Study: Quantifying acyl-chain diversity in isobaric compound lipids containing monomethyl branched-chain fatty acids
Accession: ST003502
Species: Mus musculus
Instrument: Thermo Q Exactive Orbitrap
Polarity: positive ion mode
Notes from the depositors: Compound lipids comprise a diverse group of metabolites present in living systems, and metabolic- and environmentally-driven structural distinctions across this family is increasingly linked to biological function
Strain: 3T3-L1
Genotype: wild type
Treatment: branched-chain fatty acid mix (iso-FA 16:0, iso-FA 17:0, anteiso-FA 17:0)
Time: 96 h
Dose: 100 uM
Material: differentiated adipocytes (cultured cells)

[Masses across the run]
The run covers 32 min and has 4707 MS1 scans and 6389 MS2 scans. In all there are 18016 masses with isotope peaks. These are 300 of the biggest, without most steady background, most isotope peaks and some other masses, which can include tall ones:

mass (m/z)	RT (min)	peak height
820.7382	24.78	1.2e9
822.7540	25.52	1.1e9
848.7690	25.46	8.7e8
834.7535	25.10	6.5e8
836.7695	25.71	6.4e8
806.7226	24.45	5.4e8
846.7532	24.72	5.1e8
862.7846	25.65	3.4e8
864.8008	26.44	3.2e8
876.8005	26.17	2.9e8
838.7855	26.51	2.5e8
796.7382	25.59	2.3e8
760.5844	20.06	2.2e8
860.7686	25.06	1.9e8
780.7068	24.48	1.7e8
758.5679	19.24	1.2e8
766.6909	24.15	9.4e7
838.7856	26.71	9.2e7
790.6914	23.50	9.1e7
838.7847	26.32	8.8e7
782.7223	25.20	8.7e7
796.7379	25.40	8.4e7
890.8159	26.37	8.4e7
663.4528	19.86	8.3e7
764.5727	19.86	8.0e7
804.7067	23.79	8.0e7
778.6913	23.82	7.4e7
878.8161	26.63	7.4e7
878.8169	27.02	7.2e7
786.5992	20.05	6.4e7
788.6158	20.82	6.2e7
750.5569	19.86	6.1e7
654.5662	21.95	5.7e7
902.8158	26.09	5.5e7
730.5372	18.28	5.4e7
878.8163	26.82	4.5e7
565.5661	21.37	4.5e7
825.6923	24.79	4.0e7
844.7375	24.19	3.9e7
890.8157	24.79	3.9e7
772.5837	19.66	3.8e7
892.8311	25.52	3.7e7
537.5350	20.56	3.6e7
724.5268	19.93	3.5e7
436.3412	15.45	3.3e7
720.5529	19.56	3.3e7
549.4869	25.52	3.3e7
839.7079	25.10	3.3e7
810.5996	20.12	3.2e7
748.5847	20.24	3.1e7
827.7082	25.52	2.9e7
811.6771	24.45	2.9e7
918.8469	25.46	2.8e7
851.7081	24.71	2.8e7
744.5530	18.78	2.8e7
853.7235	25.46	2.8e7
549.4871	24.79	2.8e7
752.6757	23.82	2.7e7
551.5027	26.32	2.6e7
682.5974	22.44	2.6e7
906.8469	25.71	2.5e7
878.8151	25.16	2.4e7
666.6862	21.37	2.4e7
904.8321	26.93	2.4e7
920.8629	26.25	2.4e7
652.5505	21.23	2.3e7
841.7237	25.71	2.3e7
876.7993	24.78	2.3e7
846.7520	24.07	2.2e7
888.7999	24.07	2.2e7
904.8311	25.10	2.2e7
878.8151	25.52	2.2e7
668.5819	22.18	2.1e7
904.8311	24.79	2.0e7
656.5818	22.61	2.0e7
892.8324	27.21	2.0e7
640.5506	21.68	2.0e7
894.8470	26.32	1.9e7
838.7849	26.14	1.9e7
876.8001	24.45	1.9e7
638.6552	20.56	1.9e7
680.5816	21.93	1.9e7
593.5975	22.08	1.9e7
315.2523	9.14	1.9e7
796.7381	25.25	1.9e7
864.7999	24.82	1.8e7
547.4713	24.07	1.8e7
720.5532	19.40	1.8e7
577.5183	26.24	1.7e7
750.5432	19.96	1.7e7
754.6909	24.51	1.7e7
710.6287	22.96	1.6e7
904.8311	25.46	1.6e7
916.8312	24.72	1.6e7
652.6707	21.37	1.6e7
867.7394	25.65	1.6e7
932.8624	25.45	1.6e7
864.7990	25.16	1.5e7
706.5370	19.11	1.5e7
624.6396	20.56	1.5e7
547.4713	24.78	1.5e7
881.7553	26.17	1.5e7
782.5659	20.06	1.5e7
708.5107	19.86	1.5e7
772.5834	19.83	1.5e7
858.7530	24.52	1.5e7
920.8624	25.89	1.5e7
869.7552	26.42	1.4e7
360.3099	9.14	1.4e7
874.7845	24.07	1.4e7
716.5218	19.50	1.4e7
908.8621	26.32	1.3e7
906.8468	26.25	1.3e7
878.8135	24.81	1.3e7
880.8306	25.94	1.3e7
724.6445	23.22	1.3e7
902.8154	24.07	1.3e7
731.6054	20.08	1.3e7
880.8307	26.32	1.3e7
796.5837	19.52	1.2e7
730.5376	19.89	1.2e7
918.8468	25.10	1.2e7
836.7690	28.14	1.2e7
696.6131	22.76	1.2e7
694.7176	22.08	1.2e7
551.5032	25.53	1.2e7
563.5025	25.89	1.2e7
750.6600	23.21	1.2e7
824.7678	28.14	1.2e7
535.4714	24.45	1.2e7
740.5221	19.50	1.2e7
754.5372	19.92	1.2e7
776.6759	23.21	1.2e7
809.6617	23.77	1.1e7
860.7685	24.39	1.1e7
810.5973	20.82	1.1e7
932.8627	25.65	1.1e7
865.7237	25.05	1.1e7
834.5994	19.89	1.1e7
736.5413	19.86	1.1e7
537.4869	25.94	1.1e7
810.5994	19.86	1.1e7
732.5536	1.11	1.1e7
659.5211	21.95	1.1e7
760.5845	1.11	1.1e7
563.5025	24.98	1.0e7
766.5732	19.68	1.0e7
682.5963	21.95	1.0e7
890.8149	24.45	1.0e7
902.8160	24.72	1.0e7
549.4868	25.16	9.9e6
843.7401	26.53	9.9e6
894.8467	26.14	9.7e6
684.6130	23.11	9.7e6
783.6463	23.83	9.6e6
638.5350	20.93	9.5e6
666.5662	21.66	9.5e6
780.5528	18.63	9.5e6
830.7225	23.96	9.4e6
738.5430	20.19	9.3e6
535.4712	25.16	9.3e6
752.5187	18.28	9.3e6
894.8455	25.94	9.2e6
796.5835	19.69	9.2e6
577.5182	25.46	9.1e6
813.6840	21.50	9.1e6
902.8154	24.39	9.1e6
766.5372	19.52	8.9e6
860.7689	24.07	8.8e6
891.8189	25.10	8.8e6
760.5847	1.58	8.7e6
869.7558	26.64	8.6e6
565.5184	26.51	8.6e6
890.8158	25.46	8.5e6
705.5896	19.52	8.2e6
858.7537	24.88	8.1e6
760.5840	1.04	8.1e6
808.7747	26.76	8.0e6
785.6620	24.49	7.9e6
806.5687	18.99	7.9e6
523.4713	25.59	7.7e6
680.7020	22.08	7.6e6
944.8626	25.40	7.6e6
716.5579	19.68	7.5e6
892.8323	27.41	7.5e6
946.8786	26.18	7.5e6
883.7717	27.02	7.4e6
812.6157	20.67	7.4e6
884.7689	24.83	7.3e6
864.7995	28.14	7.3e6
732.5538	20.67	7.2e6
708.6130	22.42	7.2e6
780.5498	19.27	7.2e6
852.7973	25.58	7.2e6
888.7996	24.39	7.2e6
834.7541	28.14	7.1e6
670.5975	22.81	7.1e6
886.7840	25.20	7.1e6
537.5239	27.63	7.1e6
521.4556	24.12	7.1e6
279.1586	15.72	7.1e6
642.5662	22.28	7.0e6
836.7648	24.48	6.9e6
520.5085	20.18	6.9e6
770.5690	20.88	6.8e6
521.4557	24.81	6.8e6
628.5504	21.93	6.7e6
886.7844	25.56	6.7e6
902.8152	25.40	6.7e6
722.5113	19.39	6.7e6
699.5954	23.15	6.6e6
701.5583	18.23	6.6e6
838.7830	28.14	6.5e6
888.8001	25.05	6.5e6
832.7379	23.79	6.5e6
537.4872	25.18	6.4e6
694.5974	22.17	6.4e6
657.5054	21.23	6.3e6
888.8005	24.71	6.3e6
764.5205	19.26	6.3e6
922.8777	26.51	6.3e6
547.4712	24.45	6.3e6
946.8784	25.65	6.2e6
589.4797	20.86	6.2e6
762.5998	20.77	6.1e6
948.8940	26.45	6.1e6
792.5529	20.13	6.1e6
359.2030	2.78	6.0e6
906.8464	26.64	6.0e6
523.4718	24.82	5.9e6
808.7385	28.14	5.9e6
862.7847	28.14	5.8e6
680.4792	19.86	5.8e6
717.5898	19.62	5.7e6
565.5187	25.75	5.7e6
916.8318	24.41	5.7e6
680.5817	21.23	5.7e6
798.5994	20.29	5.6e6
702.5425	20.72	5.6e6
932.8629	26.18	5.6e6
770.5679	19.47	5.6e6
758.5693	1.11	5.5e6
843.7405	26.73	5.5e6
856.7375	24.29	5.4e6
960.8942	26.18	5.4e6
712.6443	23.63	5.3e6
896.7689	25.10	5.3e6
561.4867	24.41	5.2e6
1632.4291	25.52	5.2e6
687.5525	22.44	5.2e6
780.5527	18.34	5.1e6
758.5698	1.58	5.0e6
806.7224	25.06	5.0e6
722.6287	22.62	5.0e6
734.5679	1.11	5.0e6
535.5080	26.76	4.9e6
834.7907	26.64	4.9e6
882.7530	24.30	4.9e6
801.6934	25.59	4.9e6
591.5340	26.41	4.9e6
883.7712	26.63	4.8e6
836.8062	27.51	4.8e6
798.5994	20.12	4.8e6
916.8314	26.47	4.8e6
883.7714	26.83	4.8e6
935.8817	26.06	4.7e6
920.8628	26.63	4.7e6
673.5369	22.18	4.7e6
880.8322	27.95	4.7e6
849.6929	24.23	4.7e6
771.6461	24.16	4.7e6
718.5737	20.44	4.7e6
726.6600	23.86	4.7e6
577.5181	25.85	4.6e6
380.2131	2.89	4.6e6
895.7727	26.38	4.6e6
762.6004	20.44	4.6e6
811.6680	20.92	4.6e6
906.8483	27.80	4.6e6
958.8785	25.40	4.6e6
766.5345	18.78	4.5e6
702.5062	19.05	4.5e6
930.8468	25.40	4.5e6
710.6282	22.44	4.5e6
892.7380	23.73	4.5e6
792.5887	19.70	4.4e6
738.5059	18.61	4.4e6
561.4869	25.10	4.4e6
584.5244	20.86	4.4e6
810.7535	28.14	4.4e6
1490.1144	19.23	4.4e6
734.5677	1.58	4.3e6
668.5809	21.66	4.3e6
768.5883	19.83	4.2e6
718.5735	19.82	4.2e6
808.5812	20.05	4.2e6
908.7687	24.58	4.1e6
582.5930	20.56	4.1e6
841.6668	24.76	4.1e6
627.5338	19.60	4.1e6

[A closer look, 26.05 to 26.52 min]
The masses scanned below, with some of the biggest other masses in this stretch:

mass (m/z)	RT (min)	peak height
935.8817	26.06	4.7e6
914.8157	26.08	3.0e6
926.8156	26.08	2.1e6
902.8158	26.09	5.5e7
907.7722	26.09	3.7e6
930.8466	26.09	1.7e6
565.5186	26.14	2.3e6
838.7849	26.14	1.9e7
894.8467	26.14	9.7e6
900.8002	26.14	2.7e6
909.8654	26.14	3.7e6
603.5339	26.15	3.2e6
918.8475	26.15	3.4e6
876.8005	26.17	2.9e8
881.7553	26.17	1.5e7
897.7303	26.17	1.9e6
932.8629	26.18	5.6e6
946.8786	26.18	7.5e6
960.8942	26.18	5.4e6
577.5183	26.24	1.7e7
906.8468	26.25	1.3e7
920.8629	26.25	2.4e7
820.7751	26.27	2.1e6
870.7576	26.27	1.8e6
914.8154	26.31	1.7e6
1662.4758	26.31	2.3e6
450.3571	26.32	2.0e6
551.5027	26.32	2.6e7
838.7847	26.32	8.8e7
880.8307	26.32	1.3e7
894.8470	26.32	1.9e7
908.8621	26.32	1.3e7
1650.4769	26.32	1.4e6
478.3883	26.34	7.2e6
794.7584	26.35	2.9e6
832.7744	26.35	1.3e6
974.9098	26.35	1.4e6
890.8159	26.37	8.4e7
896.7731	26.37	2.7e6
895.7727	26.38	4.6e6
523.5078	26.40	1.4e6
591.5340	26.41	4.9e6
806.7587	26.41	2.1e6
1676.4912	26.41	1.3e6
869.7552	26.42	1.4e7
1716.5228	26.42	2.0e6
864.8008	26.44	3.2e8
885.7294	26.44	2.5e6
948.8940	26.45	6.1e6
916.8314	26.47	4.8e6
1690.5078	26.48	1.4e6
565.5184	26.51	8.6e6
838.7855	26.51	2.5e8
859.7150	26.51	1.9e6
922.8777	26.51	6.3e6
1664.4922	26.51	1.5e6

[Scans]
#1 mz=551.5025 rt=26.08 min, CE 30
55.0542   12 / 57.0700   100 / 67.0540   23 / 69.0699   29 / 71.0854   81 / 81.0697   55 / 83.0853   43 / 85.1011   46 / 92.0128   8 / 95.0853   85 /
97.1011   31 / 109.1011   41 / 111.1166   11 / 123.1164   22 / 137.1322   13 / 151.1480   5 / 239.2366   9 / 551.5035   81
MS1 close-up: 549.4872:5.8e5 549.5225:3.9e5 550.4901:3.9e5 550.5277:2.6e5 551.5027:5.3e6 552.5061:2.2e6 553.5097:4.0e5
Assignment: Ion formula C35H67O4+; adduct and structure open. (p = 1.00) Class: Glycerolipids.

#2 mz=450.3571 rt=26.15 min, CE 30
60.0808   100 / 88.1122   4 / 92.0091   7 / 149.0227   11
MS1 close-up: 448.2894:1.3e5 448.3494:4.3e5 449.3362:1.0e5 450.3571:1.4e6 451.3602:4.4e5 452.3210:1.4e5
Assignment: Ion formula C27H48NO4+; adduct and structure open. This scan alone may not settle the call. (p = 0.95)

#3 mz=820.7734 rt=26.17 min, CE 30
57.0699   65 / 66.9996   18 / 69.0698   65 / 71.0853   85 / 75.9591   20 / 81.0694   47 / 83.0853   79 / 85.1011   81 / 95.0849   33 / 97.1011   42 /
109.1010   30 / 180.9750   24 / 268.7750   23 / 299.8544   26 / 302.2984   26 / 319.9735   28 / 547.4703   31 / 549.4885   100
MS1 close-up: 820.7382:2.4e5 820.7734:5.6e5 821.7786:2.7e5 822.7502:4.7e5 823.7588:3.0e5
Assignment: Peaks explained: 85.1011 C6H13+, 83.0853 C6H11+, 81.0694 C6H9+, 71.0853 C5H11+, 69.0698 C5H9+, 57.0699 C4H9+. Best ion formula, uncertain: C52H102NO5+. (p = 0.77)

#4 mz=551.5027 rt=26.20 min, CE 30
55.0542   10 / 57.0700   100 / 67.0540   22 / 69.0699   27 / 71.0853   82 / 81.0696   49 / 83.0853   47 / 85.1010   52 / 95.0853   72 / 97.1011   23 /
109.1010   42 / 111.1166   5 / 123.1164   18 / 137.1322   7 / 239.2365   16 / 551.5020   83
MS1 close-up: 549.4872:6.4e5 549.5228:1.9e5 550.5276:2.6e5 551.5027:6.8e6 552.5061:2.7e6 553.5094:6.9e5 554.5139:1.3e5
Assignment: Ion formula C35H67O4+; adduct and structure open. (p = 1.00)

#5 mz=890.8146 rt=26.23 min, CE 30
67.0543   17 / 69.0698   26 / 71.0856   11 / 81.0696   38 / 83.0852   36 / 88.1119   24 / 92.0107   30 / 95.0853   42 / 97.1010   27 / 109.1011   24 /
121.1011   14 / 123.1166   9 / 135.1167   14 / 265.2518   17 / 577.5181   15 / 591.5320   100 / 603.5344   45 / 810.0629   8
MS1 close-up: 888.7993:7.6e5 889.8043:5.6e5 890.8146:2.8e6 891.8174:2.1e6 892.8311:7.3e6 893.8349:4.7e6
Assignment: Fragments: 603.5344 C39H71O4+, 591.5320 C38H71O4+, 95.0853 C7H11+, 81.0696 C6H9+. Ion formula C56H108NO6+; adduct and structure open. (p = 1.00) Class: Glycerolipids.

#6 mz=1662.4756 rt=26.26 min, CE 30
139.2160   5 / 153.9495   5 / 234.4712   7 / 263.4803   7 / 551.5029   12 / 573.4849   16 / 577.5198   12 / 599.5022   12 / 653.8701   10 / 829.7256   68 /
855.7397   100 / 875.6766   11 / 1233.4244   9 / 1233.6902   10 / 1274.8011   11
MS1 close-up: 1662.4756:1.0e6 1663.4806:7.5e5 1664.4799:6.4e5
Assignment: Best ion formula, uncertain: C106H197O12+. Another ion of the same compound would help confirm this. Some main peaks are unassigned, so the spectrum may be mixed.

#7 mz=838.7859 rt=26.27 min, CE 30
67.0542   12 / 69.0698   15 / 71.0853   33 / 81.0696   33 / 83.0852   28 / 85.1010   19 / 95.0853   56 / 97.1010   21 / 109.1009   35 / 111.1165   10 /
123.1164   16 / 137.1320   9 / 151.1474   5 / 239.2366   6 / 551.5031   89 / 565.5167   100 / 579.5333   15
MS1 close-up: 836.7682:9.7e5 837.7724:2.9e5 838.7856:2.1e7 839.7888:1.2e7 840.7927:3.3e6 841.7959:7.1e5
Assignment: triacylglycerol; TG 49:0; C52H100O6; [M+NH4]+. Sum composition; the individual chains are not resolved.

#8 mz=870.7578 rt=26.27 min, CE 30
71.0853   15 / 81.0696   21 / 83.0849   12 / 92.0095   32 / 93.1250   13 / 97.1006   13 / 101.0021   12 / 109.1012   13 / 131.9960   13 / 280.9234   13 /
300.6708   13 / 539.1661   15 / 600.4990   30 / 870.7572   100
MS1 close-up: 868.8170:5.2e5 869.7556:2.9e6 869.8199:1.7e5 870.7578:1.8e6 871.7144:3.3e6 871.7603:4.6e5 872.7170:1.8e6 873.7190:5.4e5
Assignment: Best ion formula, uncertain: C54H102NaO6+. What was isolated is the M+1 isotope of that ion.

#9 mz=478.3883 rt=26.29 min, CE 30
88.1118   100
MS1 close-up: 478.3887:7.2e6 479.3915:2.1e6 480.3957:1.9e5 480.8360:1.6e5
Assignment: Best ion formula, uncertain: C29H52NO4+. (p = 0.90) Class: Steroids and steroid derivatives. This scan alone may not settle the call.

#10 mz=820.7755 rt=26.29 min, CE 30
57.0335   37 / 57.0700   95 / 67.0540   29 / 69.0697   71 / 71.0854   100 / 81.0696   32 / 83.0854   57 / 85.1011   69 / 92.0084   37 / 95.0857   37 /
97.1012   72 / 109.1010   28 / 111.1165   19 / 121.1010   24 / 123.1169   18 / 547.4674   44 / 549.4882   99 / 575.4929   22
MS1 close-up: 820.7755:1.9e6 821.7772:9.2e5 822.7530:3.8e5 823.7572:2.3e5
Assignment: Best ion formula, uncertain: C52H102NO5+. (p = 0.52)

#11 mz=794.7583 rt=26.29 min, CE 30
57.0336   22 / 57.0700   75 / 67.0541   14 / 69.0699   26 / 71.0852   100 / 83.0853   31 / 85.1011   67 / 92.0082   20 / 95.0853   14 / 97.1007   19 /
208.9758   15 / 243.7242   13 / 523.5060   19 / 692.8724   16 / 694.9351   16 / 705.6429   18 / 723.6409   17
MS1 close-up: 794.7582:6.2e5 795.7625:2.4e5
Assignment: Ion C50H100NO5+, likely [M+NH4]+ of C50H96O5; structure open. (p = 0.95) Class: Glycerolipids.

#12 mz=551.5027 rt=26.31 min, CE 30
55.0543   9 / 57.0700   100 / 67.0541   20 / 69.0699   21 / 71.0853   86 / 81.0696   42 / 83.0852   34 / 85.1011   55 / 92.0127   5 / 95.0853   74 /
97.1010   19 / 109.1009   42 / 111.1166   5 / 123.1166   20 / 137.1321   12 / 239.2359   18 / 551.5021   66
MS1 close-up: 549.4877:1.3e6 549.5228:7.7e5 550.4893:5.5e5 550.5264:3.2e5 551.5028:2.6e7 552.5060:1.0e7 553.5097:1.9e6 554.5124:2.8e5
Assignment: Appears at about the same time as scan 7, whose fragments include this mass, so it may be a piece formed before the scan. Going by this scan only: Assigned ions: 109.1009 C8H13+, 95.0853 C7H11+, 85.1011 C6H13+, 81.0696 C6H9+, 71.0853 C5H11+, 57.0700 C4H9+. Ion formula C35H67O4+; adduct and structure open. (p = 1.00) Class: Glycerolipids.

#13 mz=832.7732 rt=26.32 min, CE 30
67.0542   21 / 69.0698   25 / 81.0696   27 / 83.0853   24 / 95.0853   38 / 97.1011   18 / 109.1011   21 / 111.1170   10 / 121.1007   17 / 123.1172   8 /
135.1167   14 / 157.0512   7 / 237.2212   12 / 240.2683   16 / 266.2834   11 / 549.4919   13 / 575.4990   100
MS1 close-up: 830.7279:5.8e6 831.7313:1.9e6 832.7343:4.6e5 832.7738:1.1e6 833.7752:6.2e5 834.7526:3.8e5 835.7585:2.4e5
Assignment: Assigned ions: 95.0853 C7H11+, 81.0696 C6H9+, 69.0698 C5H9+. Ion formula C53H102NO5+; adduct and structure open. (p = 0.92)

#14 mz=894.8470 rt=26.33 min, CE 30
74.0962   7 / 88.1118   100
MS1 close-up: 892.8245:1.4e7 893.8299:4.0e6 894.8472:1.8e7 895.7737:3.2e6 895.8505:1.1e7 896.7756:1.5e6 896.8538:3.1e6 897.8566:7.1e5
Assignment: Best ion formula, uncertain: C56H112NO6+. (p = 0.84)

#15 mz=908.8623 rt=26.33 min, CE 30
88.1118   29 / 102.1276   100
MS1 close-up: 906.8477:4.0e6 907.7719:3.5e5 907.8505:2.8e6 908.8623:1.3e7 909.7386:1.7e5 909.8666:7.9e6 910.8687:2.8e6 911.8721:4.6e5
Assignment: Best ion formula, uncertain: C57H114NO6+. (p = 0.79)

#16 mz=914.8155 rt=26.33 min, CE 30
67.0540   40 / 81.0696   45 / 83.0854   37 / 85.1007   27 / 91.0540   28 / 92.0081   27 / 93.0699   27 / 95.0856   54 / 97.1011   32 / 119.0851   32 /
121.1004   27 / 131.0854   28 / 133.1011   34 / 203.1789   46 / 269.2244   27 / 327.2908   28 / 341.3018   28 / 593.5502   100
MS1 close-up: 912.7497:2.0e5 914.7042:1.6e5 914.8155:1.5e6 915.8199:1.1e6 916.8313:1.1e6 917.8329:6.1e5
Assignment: Fragment formulas: 593.5502 C38H73O4+, 203.1789 C15H23+, 95.0856 C7H11+. Ion formula C58H108NO6+; adduct and structure open. (p = 0.98) Class: Glycerolipids.

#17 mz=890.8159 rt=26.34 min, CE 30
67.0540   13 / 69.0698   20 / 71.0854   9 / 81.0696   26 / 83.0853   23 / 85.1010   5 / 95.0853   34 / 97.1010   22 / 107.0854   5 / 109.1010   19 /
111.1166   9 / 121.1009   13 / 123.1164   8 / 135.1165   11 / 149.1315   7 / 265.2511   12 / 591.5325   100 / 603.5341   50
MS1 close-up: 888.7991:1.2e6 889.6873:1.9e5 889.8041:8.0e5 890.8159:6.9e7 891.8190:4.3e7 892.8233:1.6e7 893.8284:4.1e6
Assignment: Peaks explained: 603.5341 C39H71O4+, 591.5325 C38H71O4+, 95.0853 C7H11+. Lipid: TG 53:2 (C56H104O6, [M+NH4]+). Sum composition; the individual chains are not resolved.

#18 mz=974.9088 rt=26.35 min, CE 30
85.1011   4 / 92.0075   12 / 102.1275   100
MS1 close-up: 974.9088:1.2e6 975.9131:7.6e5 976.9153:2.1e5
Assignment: Best ion formula, uncertain: C62H120NO6+. (p = 0.88) Class: Glycerolipids. This scan alone may not settle the call.

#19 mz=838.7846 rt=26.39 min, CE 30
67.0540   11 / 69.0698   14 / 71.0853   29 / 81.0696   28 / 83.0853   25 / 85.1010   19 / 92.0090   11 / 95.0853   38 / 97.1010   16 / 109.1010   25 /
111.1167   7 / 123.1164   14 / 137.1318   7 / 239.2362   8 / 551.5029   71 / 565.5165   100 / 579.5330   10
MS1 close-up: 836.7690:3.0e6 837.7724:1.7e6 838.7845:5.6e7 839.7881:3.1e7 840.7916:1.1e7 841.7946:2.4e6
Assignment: Assigned product ions: 565.5165 C36H69O4+, 551.5029 C35H67O4+, 95.0853 C7H11+, 71.0853 C5H11+. triacylglycerol; TG 49:0; C52H100O6; [M+NH4]+.

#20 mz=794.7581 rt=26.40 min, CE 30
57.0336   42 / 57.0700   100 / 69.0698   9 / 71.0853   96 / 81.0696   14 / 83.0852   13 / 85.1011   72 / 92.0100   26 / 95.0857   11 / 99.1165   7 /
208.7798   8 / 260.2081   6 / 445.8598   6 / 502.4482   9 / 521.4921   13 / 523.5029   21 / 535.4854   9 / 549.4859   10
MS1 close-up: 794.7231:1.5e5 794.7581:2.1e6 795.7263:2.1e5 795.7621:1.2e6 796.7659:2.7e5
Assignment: Ion C50H100NO5+, likely [M+NH4]+ of C50H96O5; structure open. (p = 0.98) Class: Glycerolipids.

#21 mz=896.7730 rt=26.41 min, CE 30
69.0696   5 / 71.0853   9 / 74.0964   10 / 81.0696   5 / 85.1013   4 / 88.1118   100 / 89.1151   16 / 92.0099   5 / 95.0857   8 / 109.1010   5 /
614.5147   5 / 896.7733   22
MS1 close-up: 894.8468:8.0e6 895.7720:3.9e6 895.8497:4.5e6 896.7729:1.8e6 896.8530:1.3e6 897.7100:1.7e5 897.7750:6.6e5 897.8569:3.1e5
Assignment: Best ion formula, uncertain: C56H104NaO6+. What was isolated is the M+1 isotope of that ion.

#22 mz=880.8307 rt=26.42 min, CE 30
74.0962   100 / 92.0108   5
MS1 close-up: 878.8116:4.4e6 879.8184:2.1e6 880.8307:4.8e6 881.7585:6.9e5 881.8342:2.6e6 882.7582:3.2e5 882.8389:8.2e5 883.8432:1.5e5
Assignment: Ion formula C55H110NO6+; adduct and structure open. (p = 0.92)

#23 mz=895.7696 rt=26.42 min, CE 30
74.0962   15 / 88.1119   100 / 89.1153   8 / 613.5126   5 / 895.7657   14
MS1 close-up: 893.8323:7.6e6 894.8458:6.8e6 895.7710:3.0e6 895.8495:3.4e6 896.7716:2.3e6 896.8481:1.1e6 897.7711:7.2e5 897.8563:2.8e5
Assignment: Appears at about the same time as scan 17, and the two masses fit one molecule, C56H104O6, as [M+NH4]+ there and [M+Na]+ here. The ion is then C56H104NaO6+.

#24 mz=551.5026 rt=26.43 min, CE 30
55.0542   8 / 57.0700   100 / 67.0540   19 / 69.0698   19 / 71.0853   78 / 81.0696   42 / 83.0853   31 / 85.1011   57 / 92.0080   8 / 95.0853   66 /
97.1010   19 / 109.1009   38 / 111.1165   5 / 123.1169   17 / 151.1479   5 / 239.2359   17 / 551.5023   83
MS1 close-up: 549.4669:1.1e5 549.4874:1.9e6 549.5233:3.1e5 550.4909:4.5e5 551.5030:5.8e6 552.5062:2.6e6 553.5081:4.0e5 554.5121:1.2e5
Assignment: Comes out with scan 7, which has this ion among its fragments, so it may be a piece formed before the scan. From this scan alone: Ion formula C35H67O4+; adduct and structure open. (p = 1.00) Class: Glycerolipids.

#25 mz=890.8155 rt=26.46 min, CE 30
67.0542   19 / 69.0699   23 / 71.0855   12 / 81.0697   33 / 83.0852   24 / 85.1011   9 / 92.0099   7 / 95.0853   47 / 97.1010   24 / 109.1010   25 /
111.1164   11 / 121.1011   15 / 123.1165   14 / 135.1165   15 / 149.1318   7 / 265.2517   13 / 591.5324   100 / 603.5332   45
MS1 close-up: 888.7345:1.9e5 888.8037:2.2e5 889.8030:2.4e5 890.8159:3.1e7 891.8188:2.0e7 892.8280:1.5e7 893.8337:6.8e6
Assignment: Fragments: 603.5332 C39H71O4+, 591.5324 C38H71O4+, 109.1010 C8H13+, 95.0853 C7H11+, 83.0852 C6H11+, 81.0697 C6H9+. [M+NH4]+ of TG 53:2, C56H104O6 (rule-based lipid annotation). Sum composition; the individual chains are not resolved.

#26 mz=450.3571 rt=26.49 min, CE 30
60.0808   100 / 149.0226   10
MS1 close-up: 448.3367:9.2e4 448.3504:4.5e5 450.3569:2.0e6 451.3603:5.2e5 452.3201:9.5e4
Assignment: Ion formula C27H48NO4+; adduct and structure open. (p = 0.97)

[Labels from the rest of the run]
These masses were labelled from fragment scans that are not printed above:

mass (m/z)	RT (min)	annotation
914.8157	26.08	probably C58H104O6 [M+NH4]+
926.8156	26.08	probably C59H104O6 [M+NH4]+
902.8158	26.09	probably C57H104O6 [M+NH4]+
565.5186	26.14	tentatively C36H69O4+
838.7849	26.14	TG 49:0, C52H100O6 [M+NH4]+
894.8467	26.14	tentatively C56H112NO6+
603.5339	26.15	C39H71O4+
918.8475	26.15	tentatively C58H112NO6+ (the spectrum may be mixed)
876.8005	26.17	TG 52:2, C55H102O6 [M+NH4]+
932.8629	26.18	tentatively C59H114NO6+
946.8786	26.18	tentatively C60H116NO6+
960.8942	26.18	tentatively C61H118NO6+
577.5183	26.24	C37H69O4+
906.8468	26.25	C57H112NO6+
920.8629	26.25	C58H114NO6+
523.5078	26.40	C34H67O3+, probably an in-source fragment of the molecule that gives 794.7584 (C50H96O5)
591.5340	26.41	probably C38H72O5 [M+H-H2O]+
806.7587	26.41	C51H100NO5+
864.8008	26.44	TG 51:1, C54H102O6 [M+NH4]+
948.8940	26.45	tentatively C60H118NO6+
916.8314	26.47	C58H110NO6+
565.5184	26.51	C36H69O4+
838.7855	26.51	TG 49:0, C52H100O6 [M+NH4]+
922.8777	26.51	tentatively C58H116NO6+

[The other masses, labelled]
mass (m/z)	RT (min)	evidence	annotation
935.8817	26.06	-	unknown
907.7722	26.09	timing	probably [M+Na]+ of the molecule that gives 902.8158 (C57H104O6)
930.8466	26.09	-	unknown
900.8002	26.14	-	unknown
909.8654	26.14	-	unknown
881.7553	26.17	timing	probably [M+Na]+ of the molecule that gives 876.8005 (TG 52:2)
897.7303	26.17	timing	probably [M+K]+ of the molecule that gives 876.8005 (TG 52:2)
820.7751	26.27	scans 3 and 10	tentatively C52H102NO5+
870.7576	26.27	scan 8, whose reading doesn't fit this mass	unknown
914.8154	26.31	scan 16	C58H108NO6+
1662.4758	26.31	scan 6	tentatively C106H197O12+ (the spectrum may be mixed)
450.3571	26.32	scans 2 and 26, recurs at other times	probably C27H48NO4+ (perhaps background, or a peak's tail)
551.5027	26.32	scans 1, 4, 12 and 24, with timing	C35H67O4+, probably an in-source fragment of the molecule that gives 838.7847 (TG 49:0)
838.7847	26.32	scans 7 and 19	TG 49:0, C52H100O6 [M+NH4]+
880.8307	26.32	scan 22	C55H110NO6+
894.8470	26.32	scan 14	tentatively C56H112NO6+
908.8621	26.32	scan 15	tentatively C57H114NO6+
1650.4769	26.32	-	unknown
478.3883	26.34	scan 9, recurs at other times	tentatively C29H52NO4+ (perhaps background, or a peak's tail)
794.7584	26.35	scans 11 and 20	probably C50H96O5 [M+NH4]+
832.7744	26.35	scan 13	C53H102NO5+
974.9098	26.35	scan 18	tentatively C62H120NO6+
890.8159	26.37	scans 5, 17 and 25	TG 53:2, C56H104O6 [M+NH4]+
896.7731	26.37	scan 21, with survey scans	probably an isotope peak of 895.7727
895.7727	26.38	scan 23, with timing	probably [M+Na]+ of the molecule that gives 890.8159 (TG 53:2)
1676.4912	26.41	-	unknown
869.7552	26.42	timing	probably [M+Na]+ of the molecule that gives 864.8008 (TG 51:1)
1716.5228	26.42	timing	probably [2M+Na]+ of the molecule that gives 864.8008 (TG 51:1)
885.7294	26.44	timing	probably [M+K]+ of the molecule that gives 864.8008 (TG 51:1)
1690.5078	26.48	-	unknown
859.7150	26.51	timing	probably [M+K]+ of the molecule that gives 838.7855 (TG 49:0)
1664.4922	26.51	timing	probably [2M+Na]+ of the molecule that gives 838.7855 (TG 49:0)

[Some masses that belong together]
- At 26.09 min, 2 masses probably come from one molecule, C57H104O6: 902.8158 [M+NH4]+ and 907.7722 [M+Na]+.
- At 26.17 min, 3 masses probably come from one molecule, TG 52:2 (C55H102O6): 876.8005 [M+NH4]+, 881.7553 [M+Na]+ and 897.7303 [M+K]+.
- At 26.32 min, 2 masses probably come from one molecule, TG 49:0 (C52H100O6): 838.7847 [M+NH4]+ and 551.5027 fragment.
- At 26.35 min, 2 masses probably come from one molecule, C50H96O5: 794.7584 [M+NH4]+ and 523.5078 fragment.
- At 26.37 min, 2 masses probably come from one molecule, TG 53:2 (C56H104O6): 890.8159 [M+NH4]+ and 895.7727 [M+Na]+.
- At 26.44 min, 4 masses probably come from one molecule, TG 51:1 (C54H102O6): 864.8008 [M+NH4]+, 869.7552 [M+Na]+, 885.7294 [M+K]+ and 1716.5228 [2M+Na]+.
- At 26.51 min, 3 masses probably come from one molecule, TG 49:0 (C52H100O6): 838.7855 [M+NH4]+, 859.7150 [M+K]+ and 1664.4922 [2M+Na]+.